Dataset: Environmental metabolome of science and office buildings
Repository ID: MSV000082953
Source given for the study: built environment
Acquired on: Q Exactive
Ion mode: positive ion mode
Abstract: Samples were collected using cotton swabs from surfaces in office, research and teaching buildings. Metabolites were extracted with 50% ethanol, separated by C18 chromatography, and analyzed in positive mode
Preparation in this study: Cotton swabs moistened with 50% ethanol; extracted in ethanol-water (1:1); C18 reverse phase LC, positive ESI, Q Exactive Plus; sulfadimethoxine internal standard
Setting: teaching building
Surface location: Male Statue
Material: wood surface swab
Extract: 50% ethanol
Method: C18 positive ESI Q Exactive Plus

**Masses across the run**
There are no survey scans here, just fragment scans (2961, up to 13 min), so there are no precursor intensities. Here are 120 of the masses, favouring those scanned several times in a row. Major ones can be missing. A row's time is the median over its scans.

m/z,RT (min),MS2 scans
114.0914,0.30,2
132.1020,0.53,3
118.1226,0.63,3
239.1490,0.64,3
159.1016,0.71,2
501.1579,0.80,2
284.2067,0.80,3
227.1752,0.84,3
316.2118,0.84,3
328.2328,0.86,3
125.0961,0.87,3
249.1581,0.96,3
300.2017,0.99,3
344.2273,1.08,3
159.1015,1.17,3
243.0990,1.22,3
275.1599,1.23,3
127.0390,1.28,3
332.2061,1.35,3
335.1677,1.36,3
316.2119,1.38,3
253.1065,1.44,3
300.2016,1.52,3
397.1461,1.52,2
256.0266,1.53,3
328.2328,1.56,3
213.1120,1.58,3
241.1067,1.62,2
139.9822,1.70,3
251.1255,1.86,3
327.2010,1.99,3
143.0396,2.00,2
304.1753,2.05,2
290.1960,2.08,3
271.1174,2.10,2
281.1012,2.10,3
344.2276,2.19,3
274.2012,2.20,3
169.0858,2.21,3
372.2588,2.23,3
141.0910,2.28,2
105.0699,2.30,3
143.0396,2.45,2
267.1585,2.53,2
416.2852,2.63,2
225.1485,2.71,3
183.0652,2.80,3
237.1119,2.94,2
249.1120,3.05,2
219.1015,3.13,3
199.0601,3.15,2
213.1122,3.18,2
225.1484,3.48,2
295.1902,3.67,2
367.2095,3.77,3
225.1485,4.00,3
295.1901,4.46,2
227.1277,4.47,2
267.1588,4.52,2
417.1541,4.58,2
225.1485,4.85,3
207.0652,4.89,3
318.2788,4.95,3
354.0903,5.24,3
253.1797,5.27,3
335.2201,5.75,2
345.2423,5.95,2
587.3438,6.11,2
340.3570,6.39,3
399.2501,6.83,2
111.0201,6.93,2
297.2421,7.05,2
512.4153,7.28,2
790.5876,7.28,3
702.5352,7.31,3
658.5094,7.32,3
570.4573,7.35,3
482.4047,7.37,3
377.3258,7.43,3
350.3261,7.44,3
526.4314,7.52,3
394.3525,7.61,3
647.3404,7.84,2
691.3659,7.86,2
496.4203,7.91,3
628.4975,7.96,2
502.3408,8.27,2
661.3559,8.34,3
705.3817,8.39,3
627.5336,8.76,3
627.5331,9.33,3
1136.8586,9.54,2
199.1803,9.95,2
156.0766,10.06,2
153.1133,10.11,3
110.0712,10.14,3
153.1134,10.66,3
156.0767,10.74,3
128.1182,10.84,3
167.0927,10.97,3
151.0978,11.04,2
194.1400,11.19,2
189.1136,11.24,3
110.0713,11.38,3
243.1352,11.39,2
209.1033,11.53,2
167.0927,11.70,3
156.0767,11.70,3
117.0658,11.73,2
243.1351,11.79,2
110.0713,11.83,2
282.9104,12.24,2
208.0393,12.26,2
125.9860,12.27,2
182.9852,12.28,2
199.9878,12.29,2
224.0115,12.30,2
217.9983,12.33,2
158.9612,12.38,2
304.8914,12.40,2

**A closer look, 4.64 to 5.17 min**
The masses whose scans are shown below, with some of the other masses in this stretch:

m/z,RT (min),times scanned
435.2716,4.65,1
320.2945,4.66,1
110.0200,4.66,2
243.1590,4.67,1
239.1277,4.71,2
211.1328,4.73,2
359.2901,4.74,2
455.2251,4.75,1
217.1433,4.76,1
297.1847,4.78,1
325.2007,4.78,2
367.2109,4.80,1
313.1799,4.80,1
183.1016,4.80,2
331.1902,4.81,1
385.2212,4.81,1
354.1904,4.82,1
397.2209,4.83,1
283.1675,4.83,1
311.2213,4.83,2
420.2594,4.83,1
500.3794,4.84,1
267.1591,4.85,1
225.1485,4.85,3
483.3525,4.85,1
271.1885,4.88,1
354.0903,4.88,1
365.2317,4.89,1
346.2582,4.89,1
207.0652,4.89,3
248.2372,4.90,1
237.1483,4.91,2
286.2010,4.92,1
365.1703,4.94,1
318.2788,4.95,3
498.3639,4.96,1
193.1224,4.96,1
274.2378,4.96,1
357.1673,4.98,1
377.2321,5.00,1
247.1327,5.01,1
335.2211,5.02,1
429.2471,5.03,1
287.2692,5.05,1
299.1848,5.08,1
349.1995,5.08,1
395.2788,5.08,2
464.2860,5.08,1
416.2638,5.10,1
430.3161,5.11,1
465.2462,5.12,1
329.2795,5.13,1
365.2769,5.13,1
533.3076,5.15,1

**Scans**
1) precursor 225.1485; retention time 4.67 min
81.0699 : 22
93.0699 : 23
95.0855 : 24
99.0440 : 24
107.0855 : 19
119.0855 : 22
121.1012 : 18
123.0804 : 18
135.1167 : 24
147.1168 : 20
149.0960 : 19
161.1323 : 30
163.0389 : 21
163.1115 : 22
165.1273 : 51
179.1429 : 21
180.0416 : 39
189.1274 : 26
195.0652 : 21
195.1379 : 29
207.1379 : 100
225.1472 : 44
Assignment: Composition C13H21O3+; not identified further. (p = 0.99).
Peaks: 225.1472 precursor; 207.1379 C13H19O2+ (loss of H2O); 195.1379 C12H19O2+ (loss of CH2O); 189.1274 C13H17O+ (loss of 2 H2O); 179.1429 C12H19O+ (loss of CH2O2); 165.1273 C11H17O+ (loss of C2H4O2); 163.1115 C11H15O+ (loss of C2H6O2); 161.1323 C12H17+ (loss of CH2O2 + H2O); 149.0960 C10H13O+ (loss of C3H8O2); 147.1168 C11H15+ (loss of C2H6O3); 135.1167 C10H15+ (loss of C3H6O3); 123.0804 C8H11O+ (loss of C5H10O2); 121.1012 C9H13+ (loss of C4H8O3); 119.0855 C9H11+ (loss of C4H10O3); 107.0855 C8H11+ (loss of C5H10O3); 99.0440 C5H7O2+ (loss of C8H14O); 95.0855 C7H11+ (loss of C6H10O3); 93.0699 C7H9+ (loss of C6H12O3); 81.0699 C6H9+ (loss of C7H12O3)

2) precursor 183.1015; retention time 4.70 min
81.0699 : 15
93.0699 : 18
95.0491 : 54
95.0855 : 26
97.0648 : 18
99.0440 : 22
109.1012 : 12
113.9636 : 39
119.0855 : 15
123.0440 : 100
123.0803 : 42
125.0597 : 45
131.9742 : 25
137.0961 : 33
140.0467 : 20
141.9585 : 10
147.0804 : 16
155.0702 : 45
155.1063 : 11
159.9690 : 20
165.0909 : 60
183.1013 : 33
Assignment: Composition C10H15O3+; not identified further. (p = 1.00).
Peaks: 183.1013 precursor; 165.0909 C10H13O2+ (loss of H2O); 155.1063 C9H15O2+ (loss of CO); 155.0702 C8H11O3+ (loss of C2H4); 147.0804 C10H11O+ (loss of 2 H2O); 140.0467 C7H8O3+•; 137.0961 C9H13O+ (loss of CH2O2); 125.0597 C7H9O2+ (loss of C3H6O); 123.0803 C8H11O+ (loss of C2H4O2); 123.0440 C7H7O2+ (loss of C3H8O); 119.0855 C9H11+ (loss of CH2O2 + H2O); 109.1012 C8H13+ (loss of C2H2O3); 99.0440 C5H7O2+ (loss of C5H8O); 97.0648 C6H9O+ (loss of C4H6O2); 95.0855 C7H11+ (loss of C3H4O3); 95.0491 C6H7O+ (loss of C4H8O2); 93.0699 C7H9+ (loss of C3H6O3); 81.0699 C6H9+ (loss of C4H6O3)

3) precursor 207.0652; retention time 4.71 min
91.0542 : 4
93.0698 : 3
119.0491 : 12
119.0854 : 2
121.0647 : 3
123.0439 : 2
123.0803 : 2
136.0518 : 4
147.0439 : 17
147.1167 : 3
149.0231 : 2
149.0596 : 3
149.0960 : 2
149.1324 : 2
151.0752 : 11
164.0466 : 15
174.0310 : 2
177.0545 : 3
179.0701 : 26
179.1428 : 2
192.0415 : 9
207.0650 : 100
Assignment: Composition C11H11O4+; not identified further. (p = 1.00).
Peaks: 207.0650 precursor; 192.0415 C10H8O4+•; 179.0701 C10H11O3+ (loss of CO); 177.0545 C10H9O3+ (loss of CH2O); 164.0466 C9H8O3+•; 151.0752 C9H11O2+ (loss of C2O2); 149.0596 C9H9O2+ (loss of C2H2O2); 149.0231 C8H5O3+ (loss of C3H6O); 147.0439 C9H7O2+ (loss of C2H4O2); 136.0518 C8H8O2+•; 123.0803 C8H11O+ (loss of C3O3); 123.0439 C7H7O2+ (loss of C4H4O2); 121.0647 C8H9O+ (loss of C3H2O3); 119.0854 C9H11+ (loss of C2O4); 119.0491 C8H7O+ (loss of C3H4O3); 93.0698 C7H9+ (loss of C4H2O4); 91.0542 C7H7+ (loss of C4H4O4)

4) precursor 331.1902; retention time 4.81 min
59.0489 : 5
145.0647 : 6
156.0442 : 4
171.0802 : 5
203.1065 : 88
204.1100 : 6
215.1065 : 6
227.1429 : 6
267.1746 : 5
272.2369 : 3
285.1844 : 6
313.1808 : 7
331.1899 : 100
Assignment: Composition C20H27O4+; not identified further. (p = 1.00).
Peaks: 331.1899 precursor; 285.1844 C19H25O2+ (loss of CH2O2); 267.1746 C19H23O+ (loss of CH2O2 + H2O); 227.1429 C16H19O+ (loss of C4H8O3); 215.1065 C14H15O2+ (loss of C6H12O2); 203.1065 C13H15O2+ (loss of C7H12O2); 171.0802 C12H11O+ (loss of C8H16O3); 145.0647 C10H9O+ (loss of C10H18O3); 59.0489 C3H7O+

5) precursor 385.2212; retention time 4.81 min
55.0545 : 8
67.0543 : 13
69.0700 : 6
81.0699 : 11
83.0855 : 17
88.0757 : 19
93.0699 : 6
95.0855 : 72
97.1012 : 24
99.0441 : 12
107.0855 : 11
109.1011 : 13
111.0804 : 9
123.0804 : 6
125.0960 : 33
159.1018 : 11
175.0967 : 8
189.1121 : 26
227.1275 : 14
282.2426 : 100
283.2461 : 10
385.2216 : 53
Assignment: Ion formula probably C20H33O7+. This ion alone may not settle the call. (p = 0.74).
Peaks: 385.2216 precursor; 227.1275 C12H19O4+ (loss of C8H14O3); 189.1121 C9H17O4+ (loss of C11H16O3); 175.0967 C8H15O4+; 159.1018 C8H15O3+; 125.0960 C8H13O+; 123.0804 C8H11O+; 111.0804 C7H11O+; 109.1011 C8H13+; 107.0855 C8H11+; 99.0441 C5H7O2+; 97.1012 C7H13+; 95.0855 C7H11+; 93.0699 C7H9+; 83.0855 C6H11+; 81.0699 C6H9+; 69.0700 C5H9+; 67.0543 C5H7+; 55.0545 C4H7+

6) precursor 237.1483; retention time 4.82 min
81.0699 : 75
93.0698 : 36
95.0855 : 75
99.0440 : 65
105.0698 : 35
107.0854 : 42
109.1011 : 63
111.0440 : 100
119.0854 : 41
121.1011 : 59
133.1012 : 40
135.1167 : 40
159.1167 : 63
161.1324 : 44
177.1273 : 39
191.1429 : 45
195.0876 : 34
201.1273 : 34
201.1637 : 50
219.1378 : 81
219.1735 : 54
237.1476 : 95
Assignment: Ion C14H21O3+, likely [M+H]+ of C14H20O3; structure open. This scan alone may not settle the call. (p = 0.87).
Peaks: 237.1476 precursor; 219.1378 C14H19O2+ (loss of H2O); 201.1273 C14H17O+ (loss of 2 H2O); 191.1429 C13H19O+ (loss of CH2O2); 177.1273 C12H17O+ (loss of C2H4O2); 161.1324 C12H17+ (loss of C2H4O3); 159.1167 C12H15+ (loss of C2H6O3); 135.1167 C10H15+ (loss of C4H6O3); 133.1012 C10H13+ (loss of C4H8O3); 121.1011 C9H13+ (loss of C5H8O3); 119.0854 C9H11+ (loss of C5H10O3); 111.0440 C6H7O2+ (loss of C8H14O); 109.1011 C8H13+ (loss of C6H8O3); 107.0854 C8H11+ (loss of C6H10O3); 105.0698 C8H9+ (loss of C6H12O3); 99.0440 C5H7O2+ (loss of C9H14O); 95.0855 C7H11+ (loss of C7H10O3); 93.0698 C7H9+ (loss of C7H12O3); 81.0699 C6H9+ (loss of C8H12O3)

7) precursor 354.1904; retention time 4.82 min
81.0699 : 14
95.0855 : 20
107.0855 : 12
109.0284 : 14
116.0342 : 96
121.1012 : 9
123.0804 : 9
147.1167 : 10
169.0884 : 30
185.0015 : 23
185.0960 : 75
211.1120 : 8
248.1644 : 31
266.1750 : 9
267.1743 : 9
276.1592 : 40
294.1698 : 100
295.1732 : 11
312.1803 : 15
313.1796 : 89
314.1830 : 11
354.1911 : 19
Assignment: Ion formula probably C18H28NO6+. (p = 0.57).
Peaks: 354.1911 precursor; 312.1803 C16H26NO5+ (loss of C2H2O); 294.1698 C16H24NO4+ (loss of C2H4O2); 276.1592 C16H22NO3+ (loss of C2H6O3); 266.1750 C15H24NO3+ (loss of C3H4O3); 248.1644 C15H22NO2+ (loss of C3H6O4); 211.1120 C15H15O+; 185.0960 C13H13O+; 169.0884 C12H11N+•; 147.1167 C11H15+; 123.0804 C8H11O+; 121.1012 C9H13+; 116.0342 C4H6NO3+; 109.0284 C6H5O2+; 107.0855 C8H11+; 95.0855 C7H11+; 81.0699 C6H9+

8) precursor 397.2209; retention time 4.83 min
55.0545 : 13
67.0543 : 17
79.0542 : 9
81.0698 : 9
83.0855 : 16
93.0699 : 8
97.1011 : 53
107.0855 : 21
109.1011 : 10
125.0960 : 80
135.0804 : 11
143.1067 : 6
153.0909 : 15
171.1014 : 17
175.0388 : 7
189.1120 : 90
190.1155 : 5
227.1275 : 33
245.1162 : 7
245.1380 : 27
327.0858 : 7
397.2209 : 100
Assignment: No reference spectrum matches. Formula candidates: C21H33O7+ 0.82. Under C21H33O7+: fragment formulas: 245.1380 C12H21O5+, 227.1275 C12H19O4+, 189.1120 C9H17O4+, 175.0388 C10H7O3+, 171.1014 C9H15O3+, 153.0909 C9H13O2+, 143.1067 C8H15O2+, 135.0804 C9H11O+, 125.0960 C8H13O+, 109.1011 C8H13+, 107.0855 C8H11+, 97.1011 C7H13+, 93.0699 C7H9+, 83.0855 C6H11+, 81.0698 C6H9+, 79.0542 C6H7+, 67.0543 C5H7+, 55.0545 C4H7+.

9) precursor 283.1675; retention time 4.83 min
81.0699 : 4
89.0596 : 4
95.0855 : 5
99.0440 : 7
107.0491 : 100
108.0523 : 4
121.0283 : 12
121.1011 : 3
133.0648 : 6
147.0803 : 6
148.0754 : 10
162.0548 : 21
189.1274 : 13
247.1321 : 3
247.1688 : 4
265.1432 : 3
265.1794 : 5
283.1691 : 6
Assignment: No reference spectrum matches. No formula scored well. Small ions: 107.0491 C7H7O+, 99.0440 C5H7O2+, 95.0855 C7H11+.

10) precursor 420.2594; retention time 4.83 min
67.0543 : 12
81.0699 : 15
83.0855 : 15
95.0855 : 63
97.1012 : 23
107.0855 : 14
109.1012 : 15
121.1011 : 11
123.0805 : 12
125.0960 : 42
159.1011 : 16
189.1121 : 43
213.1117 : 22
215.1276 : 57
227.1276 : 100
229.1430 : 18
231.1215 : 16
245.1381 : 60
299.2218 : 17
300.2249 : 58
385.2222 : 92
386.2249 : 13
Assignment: Ion formula probably C20H38NO8+.
Peaks: 385.2222 C20H33O7+ (loss of H2O + NH3); 299.2218 C17H31O4+ (loss of C3H7NO4); 245.1381 C12H21O5+ (loss of C8H17NO3); 229.1430 C12H21O4+ (loss of C8H17NO4); 227.1276 C12H19O4+ (loss of C8H19NO4); 215.1276 C11H19O4+; 213.1117 C11H17O4+; 189.1121 C9H17O4+; 159.1011 C8H15O3+; 125.0960 C8H13O+; 123.0805 C8H11O+; 121.1011 C9H13+; 109.1012 C8H13+; 107.0855 C8H11+; 97.1012 C7H13+; 95.0855 C7H11+; 83.0855 C6H11+; 81.0699 C6H9+; 67.0543 C5H7+

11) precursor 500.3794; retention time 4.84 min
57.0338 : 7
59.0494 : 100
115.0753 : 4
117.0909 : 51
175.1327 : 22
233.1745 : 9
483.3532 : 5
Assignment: [M+NH4]+ of C24H50O9, probably PPG (8), CC(O)COC(C)COC(C)COC(C)COC(C)COC(C)COC(C)COC(C)CO. (p = 0.72).
Peaks: 483.3532 C24H51O9+ (loss of NH3); 233.1745 C12H25O4+; 175.1327 C9H19O3+; 117.0909 C6H13O2+; 59.0494 C3H7O+; 57.0338 C3H5O+
Chance of each structure for C24H50O9 [M+NH4]+: PPG (8), CC(O)COC(C)COC(C)COC(C)COC(C)COC(C)COC(C)COC(C)CO, p=0.72; CC(O)COC(C)COC(C)COC(C)COCC(C)OCC(C)OCC(C)OCC(C)O, p=0.06; something else, p=0.22

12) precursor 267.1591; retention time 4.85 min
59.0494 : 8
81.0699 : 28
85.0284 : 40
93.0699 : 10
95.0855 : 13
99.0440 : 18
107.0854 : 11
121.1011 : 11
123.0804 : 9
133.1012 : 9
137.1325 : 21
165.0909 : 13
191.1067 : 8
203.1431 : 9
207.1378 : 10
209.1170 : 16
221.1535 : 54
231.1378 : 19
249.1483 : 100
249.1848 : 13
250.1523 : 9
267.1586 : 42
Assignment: Composition C15H23O4+; not identified further. (p = 1.00).
Peaks: 267.1586 precursor; 249.1483 C15H21O3+ (loss of H2O); 231.1378 C15H19O2+ (loss of 2 H2O); 221.1535 C14H21O2+ (loss of CH2O2); 209.1170 C12H17O3+ (loss of C3H6O); 207.1378 C13H19O2+ (loss of C2H4O2); 203.1431 C14H19O+ (loss of CH2O2 + H2O); 191.1067 C12H15O2+ (loss of C3H8O2); 165.0909 C10H13O2+ (loss of C5H10O2); 137.1325 C10H17+ (loss of C5H6O4); 133.1012 C10H13+ (loss of C5H10O4); 123.0804 C8H11O+ (loss of C7H12O3); 121.1011 C9H13+ (loss of C6H10O4); 107.0854 C8H11+ (loss of C7H12O4); 99.0440 C5H7O2+ (loss of C10H16O2); 95.0855 C7H11+ (loss of C8H12O4); 93.0699 C7H9+ (loss of C8H14O4); 85.0284 C4H5O2+ (loss of C11H18O2); 81.0699 C6H9+ (loss of C9H14O4); 59.0494 C3H7O+

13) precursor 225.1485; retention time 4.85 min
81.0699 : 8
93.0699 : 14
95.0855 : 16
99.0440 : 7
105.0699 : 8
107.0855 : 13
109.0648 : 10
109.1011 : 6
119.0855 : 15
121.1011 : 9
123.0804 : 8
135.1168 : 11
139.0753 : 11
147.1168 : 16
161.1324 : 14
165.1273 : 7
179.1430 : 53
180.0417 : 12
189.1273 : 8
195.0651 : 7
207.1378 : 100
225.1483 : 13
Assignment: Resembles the [M+H-H2O]+ spectrum of 2-(6-hydroxy-6-methyloctyl)-2H-furan-5-one (CCC(C)(O)CCCCCC1C=CC(=O)O1, m/z 209.1536); the precursor differs by +O. Ion formula C13H21O3+. Treat the relationship as a lead only.
Peaks: 225.1483 precursor; 207.1378 C13H19O2+ (loss of H2O); 189.1273 C13H17O+ (loss of 2 H2O); 179.1430 C12H19O+ (loss of CH2O2); 165.1273 C11H17O+ (loss of C2H4O2); 147.1168 C11H15+ (loss of C2H6O3); 139.0753 C8H11O2+ (loss of C5H10O); 135.1168 C10H15+ (loss of C3H6O3); 123.0804 C8H11O+ (loss of C5H10O2); 121.1011 C9H13+ (loss of C4H8O3); 119.0855 C9H11+ (loss of C4H10O3); 109.1011 C8H13+ (loss of C5H8O3); 109.0648 C7H9O+ (loss of C6H12O2); 107.0855 C8H11+ (loss of C5H10O3); 105.0699 C8H9+ (loss of C5H12O3); 99.0440 C5H7O2+ (loss of C8H14O); 95.0855 C7H11+ (loss of C6H10O3); 93.0699 C7H9+ (loss of C6H12O3); 81.0699 C6H9+ (loss of C7H12O3)

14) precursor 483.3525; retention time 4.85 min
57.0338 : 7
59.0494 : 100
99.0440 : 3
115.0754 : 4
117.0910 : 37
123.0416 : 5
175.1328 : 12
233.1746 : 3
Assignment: Appears at about the same time as scan 11, and the two masses fit one molecule, C24H50O9, as [M+NH4]+ there and [M+H]+ here. PPG (8), C24H50O9, [M+H]+, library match (level 2). SMILES CC(O)COC(C)COC(C)COC(C)COC(C)COC(C)COC(C)COC(C)CO. Compound class: Organic oxygen compounds / Organooxygen compounds.
Peaks: 233.1746 C12H25O4+; 175.1328 C9H19O3+; 117.0910 C6H13O2+; 115.0754 C6H11O2+; 59.0494 C3H7O+; 57.0338 C3H5O+

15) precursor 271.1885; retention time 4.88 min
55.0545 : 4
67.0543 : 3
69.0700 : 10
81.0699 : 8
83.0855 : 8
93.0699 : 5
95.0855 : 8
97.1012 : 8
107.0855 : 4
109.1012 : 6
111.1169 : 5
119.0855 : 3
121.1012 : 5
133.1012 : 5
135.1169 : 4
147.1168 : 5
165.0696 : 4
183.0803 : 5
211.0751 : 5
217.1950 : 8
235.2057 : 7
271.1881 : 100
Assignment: Ion C13H28NaO4+, likely [M+Na]+ of C13H28O4; structure open. This ion alone may not settle the call. (p = 0.78).
Peaks: 271.1881 precursor; 147.1168 C11H15+; 135.1169 C10H15+; 133.1012 C10H13+; 121.1012 C9H13+; 119.0855 C9H11+; 111.1169 C8H15+; 109.1012 C8H13+; 107.0855 C8H11+; 97.1012 C7H13+; 95.0855 C7H11+; 93.0699 C7H9+; 83.0855 C6H11+; 81.0699 C6H9+; 69.0700 C5H9+; 67.0543 C5H7+; 55.0545 C4H7+

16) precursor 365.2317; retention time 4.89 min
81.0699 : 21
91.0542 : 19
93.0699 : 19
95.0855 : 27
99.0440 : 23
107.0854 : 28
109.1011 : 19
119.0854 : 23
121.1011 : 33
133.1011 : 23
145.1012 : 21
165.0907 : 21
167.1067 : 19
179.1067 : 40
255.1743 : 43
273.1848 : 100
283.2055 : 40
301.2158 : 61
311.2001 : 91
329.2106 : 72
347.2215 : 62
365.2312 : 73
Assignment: Composition C21H33O5+; not identified further. (p = 1.00).
Peaks: 365.2312 precursor; 347.2215 C21H31O4+ (loss of H2O); 329.2106 C21H29O3+ (loss of 2 H2O); 311.2001 C21H27O2+ (loss of 3 H2O); 301.2158 C20H29O2+ (loss of CH2O2 + H2O); 283.2055 C20H27O+; 273.1848 C18H25O2+ (loss of C3H8O3); 255.1743 C18H23O+; 179.1067 C11H15O2+ (loss of C10H18O3); 167.1067 C10H15O2+ (loss of C11H18O3); 165.0907 C10H13O2+; 145.1012 C11H13+; 133.1011 C10H13+; 121.1011 C9H13+; 119.0854 C9H11+; 109.1011 C8H13+; 107.0854 C8H11+; 99.0440 C5H7O2+; 95.0855 C7H11+; 93.0699 C7H9+; 91.0542 C7H7+; 81.0699 C6H9+

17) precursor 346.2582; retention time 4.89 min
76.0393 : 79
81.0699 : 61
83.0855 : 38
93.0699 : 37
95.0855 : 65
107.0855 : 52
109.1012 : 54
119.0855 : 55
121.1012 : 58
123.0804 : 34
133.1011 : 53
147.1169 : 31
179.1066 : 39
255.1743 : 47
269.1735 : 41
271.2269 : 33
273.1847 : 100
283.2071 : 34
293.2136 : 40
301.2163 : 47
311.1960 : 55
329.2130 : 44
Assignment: Ion C18H36NO5+, likely [M+H]+ of C18H35NO5; structure open. (p = 0.92). Class: Carboxylic acids and derivatives. This scan alone may not settle the call.
Peaks: 271.2269 C16H31O3+ (loss of C2H5NO2); 179.1066 C11H15O2+; 147.1169 C11H15+; 133.1011 C10H13+; 123.0804 C8H11O+; 121.1012 C9H13+; 119.0855 C9H11+; 109.1012 C8H13+; 107.0855 C8H11+; 95.0855 C7H11+; 93.0699 C7H9+; 83.0855 C6H11+; 81.0699 C6H9+; 76.0393 C2H6NO2+

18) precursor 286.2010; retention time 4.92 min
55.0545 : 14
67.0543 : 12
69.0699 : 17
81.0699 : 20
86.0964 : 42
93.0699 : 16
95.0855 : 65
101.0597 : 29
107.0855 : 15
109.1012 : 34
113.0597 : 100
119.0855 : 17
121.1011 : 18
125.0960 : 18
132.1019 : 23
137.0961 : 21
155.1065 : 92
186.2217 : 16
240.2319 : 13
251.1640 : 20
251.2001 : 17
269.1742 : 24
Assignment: Composition C15H28NO4+; not identified further. (p = 0.99). Class: Carboxylic acids and derivatives.
Peaks: 269.1742 C15H25O4+ (loss of NH3); 251.1640 C15H23O3+ (loss of H2O + NH3); 186.2217 C12H28N+ (loss of C3O4); 155.1065 C9H15O2+ (loss of C6H13NO2); 137.0961 C9H13O+ (loss of C6H15NO3); 132.1019 C6H14NO2+ (loss of C9H14O2); 125.0960 C8H13O+ (loss of C7H15NO3); 121.1011 C9H13+ (loss of C6H15NO4); 119.0855 C9H11+; 113.0597 C6H9O2+ (loss of C9H19NO2); 109.1012 C8H13+ (loss of C7H15NO4); 107.0855 C8H11+ (loss of C7H17NO4); 101.0597 C5H9O2+ (loss of C10H19NO2); 95.0855 C7H11+ (loss of C8H17NO4); 93.0699 C7H9+ (loss of C8H19NO4); 86.0964 C5H12N+; 81.0699 C6H9+; 69.0699 C5H9+; 67.0543 C5H7+; 55.0545 C4H7+

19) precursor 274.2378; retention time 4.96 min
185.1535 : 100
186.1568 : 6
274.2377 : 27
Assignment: Ion formula probably C15H32NO3+. (p = 0.81).
Peaks: 274.2377 precursor; 185.1535 C11H21O2+ (loss of C4H11NO)

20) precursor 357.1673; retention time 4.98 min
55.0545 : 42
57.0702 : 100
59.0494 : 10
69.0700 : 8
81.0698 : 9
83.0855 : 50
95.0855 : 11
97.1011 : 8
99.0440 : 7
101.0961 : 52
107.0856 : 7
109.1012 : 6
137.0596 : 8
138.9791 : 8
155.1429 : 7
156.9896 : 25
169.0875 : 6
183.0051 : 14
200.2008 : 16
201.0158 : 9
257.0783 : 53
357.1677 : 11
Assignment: Ion C14H30O8P+, likely [M+H]+ of C14H29O8P; structure open. (p = 0.87).
Peaks: 357.1677 precursor; 257.0783 C8H18O7P+ (loss of C6H12O); 201.0158 C4H10O7P+ (loss of C10H20O); 183.0051 C4H8O6P+ (loss of C10H22O2); 156.9896 C2H6O6P+; 155.1429 C10H19O+; 138.9791 C2H4O5P+; 137.0596 C8H9O2+; 109.1012 C8H13+; 107.0856 C8H11+; 101.0961 C6H13O+; 99.0440 C5H7O2+; 97.1011 C7H13+; 95.0855 C7H11+; 83.0855 C6H11+; 81.0698 C6H9+; 69.0700 C5H9+; 59.0494 C3H7O+; 57.0702 C4H9+; 55.0545 C4H7+
Chance of each structure for C14H29O8P [M+H]+: CCCCOCCOP(=O)(OCCOCCCC)OCC(=O)O (in silico), p=0.15; something else, p=0.85

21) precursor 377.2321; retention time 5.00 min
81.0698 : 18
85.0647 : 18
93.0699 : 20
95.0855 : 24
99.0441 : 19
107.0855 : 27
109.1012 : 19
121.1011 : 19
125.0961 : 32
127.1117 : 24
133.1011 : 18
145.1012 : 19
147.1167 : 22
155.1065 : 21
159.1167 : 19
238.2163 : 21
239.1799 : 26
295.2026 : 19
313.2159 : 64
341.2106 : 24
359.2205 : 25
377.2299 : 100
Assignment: Composition C22H33O5+; not identified further. (p = 0.99).
Peaks: 377.2299 precursor; 359.2205 C22H31O4+ (loss of H2O); 341.2106 C22H29O3+ (loss of 2 H2O); 313.2159 C21H29O2+ (loss of CH2O2 + H2O); 239.1799 C18H23+ (loss of C4H10O5); 159.1167 C12H15+; 155.1065 C9H15O2+; 147.1167 C11H15+; 145.1012 C11H13+; 133.1011 C10H13+; 127.1117 C8H15O+; 125.0961 C8H13O+; 121.1011 C9H13+; 109.1012 C8H13+; 107.0855 C8H11+; 99.0441 C5H7O2+; 95.0855 C7H11+; 93.0699 C7H9+; 85.0647 C5H9O+; 81.0698 C6H9+

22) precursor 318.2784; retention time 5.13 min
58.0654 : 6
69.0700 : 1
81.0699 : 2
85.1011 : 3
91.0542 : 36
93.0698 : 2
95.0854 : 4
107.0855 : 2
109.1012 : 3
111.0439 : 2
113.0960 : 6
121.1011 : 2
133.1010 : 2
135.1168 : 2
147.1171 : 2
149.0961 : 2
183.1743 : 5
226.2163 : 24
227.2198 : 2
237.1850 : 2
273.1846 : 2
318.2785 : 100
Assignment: Ion C21H36NO+, likely [M]+ of C21H36NO; structure open. (p = 0.81). Class: Benzene and substituted derivatives.
Peaks: 318.2785 precursor; 226.2163 C14H28NO+ (loss of C7H8); 183.1743 C12H23O+ (loss of C9H13N); 149.0961 C10H13O+ (loss of C11H23N); 147.1171 C11H15+ (loss of C10H21NO); 135.1168 C10H15+ (loss of C11H21NO); 133.1010 C10H13+ (loss of C11H23NO); 121.1011 C9H13+ (loss of C12H23NO); 113.0960 C7H13O+; 109.1012 C8H13+; 107.0855 C8H11+; 95.0854 C7H11+; 93.0698 C7H9+; 91.0542 C7H7+; 85.1011 C6H13+; 81.0699 C6H9+; 69.0700 C5H9+; 58.0654 C3H8N+
Chance of each structure for C21H36NO [M]+: CCCCCCC(=O)CCCCC[N+](C)(C)Cc1ccccc1 (in silico), p=0.18; something else, p=0.82

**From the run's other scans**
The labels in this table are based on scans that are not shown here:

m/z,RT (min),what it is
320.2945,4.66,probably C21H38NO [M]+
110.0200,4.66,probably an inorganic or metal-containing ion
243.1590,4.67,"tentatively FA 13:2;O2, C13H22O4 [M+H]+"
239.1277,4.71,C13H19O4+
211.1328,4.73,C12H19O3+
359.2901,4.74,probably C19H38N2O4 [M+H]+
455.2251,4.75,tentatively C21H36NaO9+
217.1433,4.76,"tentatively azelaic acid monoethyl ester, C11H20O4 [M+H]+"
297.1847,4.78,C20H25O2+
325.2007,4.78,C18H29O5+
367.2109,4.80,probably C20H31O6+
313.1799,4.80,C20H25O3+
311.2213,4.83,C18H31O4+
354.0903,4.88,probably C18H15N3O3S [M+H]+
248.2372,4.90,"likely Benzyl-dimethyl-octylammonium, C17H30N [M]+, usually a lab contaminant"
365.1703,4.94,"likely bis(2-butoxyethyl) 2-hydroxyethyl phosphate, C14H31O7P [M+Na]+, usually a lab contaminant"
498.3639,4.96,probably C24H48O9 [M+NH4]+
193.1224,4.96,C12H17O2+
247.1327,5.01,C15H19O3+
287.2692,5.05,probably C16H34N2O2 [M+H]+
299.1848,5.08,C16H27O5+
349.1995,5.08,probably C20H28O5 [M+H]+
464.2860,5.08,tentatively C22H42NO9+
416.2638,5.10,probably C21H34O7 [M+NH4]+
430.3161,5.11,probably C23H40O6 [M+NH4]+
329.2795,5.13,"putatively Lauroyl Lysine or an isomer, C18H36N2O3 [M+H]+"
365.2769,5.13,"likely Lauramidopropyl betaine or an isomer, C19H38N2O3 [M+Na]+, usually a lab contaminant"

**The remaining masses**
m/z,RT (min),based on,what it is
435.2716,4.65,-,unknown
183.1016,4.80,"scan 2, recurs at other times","C10H15O3+ (perhaps background, or a peak's tail)"
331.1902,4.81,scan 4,C20H27O4+
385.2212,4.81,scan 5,tentatively C20H33O7+
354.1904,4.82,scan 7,tentatively C18H28NO6+
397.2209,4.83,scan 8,unknown
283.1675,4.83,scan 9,unknown
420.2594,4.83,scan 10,tentatively C20H38NO8+
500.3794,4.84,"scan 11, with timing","probably [M+NH4]+ of the molecule that gives 483.3525 (putatively PPG (8)), usually a lab contaminant"
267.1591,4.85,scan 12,C15H23O4+
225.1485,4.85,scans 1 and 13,C13H21O3+
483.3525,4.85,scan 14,"putatively PPG (8), C24H50O9 [M+H]+, usually a lab contaminant"
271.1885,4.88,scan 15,probably C13H28O4 [M+Na]+
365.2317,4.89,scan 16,C21H33O5+
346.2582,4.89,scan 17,probably C18H35NO5 [M+H]+
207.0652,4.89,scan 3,C11H11O4+
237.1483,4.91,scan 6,probably C14H20O3 [M+H]+
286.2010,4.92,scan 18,C15H28NO4+
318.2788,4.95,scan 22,probably C21H36NO [M]+
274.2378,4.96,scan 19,tentatively C15H32NO3+
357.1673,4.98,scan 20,probably C14H29O8P [M+H]+
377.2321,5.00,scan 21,C22H33O5+
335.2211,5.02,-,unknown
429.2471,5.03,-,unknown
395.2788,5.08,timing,probably [M+H-H2O]+ of the molecule that gives 430.3161 (C23H40O6)
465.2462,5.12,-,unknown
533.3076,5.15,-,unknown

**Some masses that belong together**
- At 4.85 min, 2 masses probably come from one molecule, putatively PPG (8) (C24H50O9), usually a lab contaminant: 483.3525 [M+H]+ and 500.3794 [M+NH4]+.
- At 5.11 min, 2 masses probably come from one molecule, C23H40O6: 430.3161 [M+NH4]+ and 395.2788 [M+H-H2O]+.